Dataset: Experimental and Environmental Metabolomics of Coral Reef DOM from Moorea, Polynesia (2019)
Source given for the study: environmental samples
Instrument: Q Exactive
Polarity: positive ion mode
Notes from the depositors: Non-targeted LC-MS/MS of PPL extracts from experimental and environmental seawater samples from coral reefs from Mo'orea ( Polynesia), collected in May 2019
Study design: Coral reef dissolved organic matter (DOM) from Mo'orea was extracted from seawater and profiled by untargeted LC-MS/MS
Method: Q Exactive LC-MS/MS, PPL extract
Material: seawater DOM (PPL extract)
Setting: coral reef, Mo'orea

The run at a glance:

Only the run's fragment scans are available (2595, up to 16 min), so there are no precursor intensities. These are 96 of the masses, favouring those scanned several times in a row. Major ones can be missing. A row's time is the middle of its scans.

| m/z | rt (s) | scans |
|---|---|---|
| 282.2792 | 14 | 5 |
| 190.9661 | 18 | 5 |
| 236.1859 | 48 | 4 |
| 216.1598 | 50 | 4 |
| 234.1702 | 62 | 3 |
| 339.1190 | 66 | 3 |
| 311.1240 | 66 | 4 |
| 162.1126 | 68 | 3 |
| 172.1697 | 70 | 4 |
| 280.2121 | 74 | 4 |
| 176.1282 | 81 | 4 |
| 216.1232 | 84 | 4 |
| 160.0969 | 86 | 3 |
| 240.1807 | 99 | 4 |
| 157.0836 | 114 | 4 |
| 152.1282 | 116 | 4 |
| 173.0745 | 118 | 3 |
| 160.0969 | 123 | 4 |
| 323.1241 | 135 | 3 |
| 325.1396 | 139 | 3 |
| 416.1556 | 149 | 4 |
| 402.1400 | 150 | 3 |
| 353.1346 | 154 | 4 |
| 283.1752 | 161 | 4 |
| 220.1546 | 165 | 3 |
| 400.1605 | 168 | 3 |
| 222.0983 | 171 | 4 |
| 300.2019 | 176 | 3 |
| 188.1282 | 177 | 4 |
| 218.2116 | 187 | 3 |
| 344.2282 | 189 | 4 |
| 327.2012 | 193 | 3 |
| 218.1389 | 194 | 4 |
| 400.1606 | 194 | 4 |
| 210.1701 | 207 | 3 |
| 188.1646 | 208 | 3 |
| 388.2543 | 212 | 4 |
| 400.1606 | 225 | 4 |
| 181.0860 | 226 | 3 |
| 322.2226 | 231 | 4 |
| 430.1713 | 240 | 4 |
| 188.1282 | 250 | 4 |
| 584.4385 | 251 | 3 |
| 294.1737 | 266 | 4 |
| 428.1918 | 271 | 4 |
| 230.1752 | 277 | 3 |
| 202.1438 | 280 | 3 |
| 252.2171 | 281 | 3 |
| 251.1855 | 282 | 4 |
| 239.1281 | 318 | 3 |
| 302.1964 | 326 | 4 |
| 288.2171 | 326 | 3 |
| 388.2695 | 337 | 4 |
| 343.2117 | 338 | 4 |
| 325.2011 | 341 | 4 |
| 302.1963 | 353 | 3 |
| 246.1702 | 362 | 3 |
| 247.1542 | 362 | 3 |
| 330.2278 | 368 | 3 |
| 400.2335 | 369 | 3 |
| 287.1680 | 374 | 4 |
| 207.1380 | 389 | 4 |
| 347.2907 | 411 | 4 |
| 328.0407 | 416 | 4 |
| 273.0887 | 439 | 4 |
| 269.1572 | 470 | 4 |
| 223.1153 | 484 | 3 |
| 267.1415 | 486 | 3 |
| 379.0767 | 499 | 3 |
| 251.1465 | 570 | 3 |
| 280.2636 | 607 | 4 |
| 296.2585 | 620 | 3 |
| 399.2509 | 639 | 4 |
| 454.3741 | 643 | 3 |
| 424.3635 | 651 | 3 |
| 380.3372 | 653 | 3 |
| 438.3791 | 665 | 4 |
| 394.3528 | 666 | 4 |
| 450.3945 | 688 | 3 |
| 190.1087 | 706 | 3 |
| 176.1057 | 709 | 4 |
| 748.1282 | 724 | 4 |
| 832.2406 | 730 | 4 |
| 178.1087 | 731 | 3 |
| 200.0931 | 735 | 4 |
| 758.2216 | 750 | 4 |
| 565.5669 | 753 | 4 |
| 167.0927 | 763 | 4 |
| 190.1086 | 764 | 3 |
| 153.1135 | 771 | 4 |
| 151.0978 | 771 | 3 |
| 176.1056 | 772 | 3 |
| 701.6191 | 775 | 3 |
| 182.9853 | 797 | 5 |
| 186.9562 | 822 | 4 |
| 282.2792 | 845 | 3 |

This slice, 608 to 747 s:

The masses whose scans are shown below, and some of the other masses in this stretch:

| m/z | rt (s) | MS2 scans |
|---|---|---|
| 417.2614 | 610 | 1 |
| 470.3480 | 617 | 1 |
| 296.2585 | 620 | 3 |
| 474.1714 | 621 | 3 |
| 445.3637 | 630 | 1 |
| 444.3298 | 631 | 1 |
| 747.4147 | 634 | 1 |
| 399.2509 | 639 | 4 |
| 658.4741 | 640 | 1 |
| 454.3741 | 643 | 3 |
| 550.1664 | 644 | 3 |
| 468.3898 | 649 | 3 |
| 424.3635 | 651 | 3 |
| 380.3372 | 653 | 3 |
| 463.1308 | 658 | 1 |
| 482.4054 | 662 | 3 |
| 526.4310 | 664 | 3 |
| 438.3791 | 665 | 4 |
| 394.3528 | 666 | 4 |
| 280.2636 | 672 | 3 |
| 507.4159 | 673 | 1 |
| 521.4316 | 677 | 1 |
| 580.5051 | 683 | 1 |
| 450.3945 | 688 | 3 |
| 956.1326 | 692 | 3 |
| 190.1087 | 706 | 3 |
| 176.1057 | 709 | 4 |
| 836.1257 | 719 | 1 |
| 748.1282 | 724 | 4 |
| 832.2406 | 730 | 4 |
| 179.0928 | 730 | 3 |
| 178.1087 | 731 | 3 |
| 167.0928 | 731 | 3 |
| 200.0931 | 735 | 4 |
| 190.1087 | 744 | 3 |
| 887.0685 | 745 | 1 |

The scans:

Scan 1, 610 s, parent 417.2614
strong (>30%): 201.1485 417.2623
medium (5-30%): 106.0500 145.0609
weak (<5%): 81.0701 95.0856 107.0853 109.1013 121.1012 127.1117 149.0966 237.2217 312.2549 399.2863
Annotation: Best ion formula, uncertain: C23H38NaO5+. Estimated probability 0.55.
Fragment ions: 417.2623 C23H38NaO5+ precursor | 237.2217 C16H29O+ | 201.1485 C11H21O3+ | 149.0966 C10H13O+ | 127.1117 C8H15O+ | 109.1013 C8H13+ | 107.0853 C8H11+ | 95.0856 C7H11+ | 81.0701 C6H9+

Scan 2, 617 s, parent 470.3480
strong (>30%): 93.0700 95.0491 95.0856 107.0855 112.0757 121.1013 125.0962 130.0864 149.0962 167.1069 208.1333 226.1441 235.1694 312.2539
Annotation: Best ion formula, uncertain: C26H48NO6+. A better scan would help confirm this. Estimated probability 0.78.
Fragment ions: 312.2539 C18H34NO3+ | 235.1694 C15H23O2+ | 226.1441 C12H20NO3+ | 208.1333 C12H18NO2+ | 167.1069 C10H15O2+ | 149.0962 C10H13O+ | 130.0864 C6H12NO2+ | 125.0962 C8H13O+ | 112.0757 C6H10NO+ | 107.0855 C8H11+ | 95.0856 C7H11+ | 95.0491 C6H7O+ | 93.0700 C7H9+

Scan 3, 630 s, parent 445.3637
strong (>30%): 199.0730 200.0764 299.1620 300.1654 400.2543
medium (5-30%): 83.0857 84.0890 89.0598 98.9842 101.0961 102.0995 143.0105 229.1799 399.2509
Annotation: Composition C24H49N2O5+; not identified further. This ion alone may not settle the call. Much of the strong signal is not assigned to this ion.

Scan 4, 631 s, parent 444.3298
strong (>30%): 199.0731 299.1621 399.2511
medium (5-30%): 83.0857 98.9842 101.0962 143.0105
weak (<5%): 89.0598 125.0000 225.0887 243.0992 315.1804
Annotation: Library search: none. No formula scored well. Small ions: 101.0962 C6H13O+, 83.0857 C6H11+.

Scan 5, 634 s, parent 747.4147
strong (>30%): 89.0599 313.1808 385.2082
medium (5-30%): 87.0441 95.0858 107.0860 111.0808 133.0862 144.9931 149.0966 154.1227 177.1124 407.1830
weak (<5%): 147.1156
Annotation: Best ion formula, uncertain: C36H68NaO10S2+. A better scan would help confirm this. Estimated probability 0.80.
Fragment ions: 149.0966 C10H13O+ | 144.9931 C3H6NaO3S+ | 111.0808 C7H11O+ | 107.0860 C8H11+ | 95.0858 C7H11+ | 87.0441 C4H7O2+

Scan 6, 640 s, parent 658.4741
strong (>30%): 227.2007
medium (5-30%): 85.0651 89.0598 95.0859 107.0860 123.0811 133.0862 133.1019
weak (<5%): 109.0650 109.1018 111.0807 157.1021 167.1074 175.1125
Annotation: Tentatively CCCCCCCCCCCC(=O)OCCOCCOCCOCCOCCOCCOCCOCCOCCOCCO or a related isomer (C32H64O12, [M+NH4]+). Estimated probability 0.51.
Fragment ions: 227.2007 C14H27O2+ | 175.1125 C12H15O+ | 167.1074 C10H15O2+ | 157.1021 C12H13+ | 133.1019 C10H13+ | 133.0862 C6H13O3+ | 123.0811 C8H11O+ | 111.0807 C7H11O+ | 109.1018 C8H13+ | 109.0650 C7H9O+ | 107.0860 C8H11+ | 95.0859 C7H11+ | 89.0598 C4H9O2+ | 85.0651 C5H9O+

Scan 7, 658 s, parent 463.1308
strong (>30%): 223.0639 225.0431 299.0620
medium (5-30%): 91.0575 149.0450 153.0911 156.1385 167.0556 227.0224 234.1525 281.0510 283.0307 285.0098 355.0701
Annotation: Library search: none. No formula scored well. Small ions: 156.1385 C9H18NO+, 153.0911 C9H13O2+, 149.0450 C5H9O5+.

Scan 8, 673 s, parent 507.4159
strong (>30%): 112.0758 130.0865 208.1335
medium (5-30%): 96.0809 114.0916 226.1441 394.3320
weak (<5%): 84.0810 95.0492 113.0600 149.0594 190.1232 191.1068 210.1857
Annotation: Best ion formula, uncertain: C30H55N2O4+. A better scan would help confirm this. Estimated probability 0.76.
Fragment ions: 394.3320 C24H44NO3+ | 226.1441 C12H20NO3+ | 208.1335 C12H18NO2+ | 191.1068 C12H15O2+ | 130.0865 C6H12NO2+ | 114.0916 C6H12NO+ | 112.0758 C6H10NO+ | 96.0809 C6H10N+

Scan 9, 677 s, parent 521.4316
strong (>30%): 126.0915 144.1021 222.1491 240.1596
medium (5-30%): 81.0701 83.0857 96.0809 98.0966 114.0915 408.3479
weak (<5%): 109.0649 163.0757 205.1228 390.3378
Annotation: Best ion formula, uncertain: C31H57N2O4+. Estimated probability 0.84.
Fragment ions: 408.3479 C25H46NO3+ | 240.1596 C13H22NO3+ | 222.1491 C13H20NO2+ | 144.1021 C7H14NO2+ | 126.0915 C7H12NO+ | 114.0915 C6H12NO+ | 98.0966 C6H12N+ | 96.0809 C6H10N+ | 83.0857 C6H11+ | 81.0701 C6H9+

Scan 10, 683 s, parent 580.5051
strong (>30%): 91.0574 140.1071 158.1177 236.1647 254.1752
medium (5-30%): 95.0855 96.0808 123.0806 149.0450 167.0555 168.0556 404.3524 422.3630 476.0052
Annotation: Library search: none. Formula candidates: C34H66N3O4+, score 0.10. Small ions: 168.0556 C10H6N3+, 158.1177 C8H16NO2+, 149.0450 C5H9O5+, 140.1071 C8H14NO+, 123.0806 C8H11O+, 96.0808 C6H10N+, 95.0855 C7H11+.

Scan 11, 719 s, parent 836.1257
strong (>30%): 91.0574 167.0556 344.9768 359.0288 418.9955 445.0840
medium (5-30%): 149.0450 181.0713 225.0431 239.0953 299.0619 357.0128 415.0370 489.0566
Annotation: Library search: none. No formula scored well. Small ions: 149.0450 C5H9O5+.

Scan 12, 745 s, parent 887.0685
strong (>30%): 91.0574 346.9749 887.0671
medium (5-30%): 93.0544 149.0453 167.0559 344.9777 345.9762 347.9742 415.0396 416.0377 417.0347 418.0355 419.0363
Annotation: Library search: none. No formula scored well. Small ions: 93.0544 C3H9O3+.

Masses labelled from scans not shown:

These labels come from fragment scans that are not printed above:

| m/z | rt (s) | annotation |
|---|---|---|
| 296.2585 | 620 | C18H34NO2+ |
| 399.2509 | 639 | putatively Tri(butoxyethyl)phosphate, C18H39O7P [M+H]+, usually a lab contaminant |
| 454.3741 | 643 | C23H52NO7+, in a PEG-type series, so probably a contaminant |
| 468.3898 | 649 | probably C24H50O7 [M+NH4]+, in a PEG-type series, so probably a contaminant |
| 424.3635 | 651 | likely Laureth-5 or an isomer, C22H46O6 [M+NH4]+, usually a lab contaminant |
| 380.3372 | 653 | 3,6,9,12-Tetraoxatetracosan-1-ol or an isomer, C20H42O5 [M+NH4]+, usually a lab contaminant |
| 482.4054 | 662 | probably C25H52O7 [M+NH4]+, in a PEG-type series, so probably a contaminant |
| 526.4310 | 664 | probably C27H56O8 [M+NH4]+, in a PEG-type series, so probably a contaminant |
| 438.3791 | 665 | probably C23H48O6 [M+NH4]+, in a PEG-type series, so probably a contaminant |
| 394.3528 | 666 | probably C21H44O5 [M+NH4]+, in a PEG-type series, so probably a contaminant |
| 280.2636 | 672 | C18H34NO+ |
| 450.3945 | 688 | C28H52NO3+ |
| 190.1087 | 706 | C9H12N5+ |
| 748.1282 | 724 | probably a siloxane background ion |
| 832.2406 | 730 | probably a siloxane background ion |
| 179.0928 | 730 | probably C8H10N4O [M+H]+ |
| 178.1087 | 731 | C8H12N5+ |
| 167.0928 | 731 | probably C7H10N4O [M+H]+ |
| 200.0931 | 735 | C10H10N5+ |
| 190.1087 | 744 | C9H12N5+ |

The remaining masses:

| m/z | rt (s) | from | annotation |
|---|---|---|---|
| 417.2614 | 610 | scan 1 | tentatively C23H38NaO5+ |
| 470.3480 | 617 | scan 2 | tentatively C26H48NO6+ |
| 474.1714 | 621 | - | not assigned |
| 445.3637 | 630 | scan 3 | probably C24H49N2O5+ (the spectrum may be mixed) |
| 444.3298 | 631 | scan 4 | not assigned |
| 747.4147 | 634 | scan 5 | tentatively C36H68NaO10S2+ |
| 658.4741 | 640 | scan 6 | tentatively CCCCCCCCCCCC(=O)OCCOCCOCCOCCOCCOCCOCCOCCOCCOCCO or an isomer, C32H64O12 [M+NH4]+, usually a lab contaminant |
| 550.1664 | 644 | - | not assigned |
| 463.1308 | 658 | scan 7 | not assigned |
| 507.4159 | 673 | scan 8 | tentatively C30H55N2O4+ |
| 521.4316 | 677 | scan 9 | tentatively C31H57N2O4+ |
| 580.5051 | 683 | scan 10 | not assigned |
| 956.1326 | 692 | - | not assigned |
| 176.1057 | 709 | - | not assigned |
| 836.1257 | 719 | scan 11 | not assigned |
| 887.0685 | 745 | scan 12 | not assigned |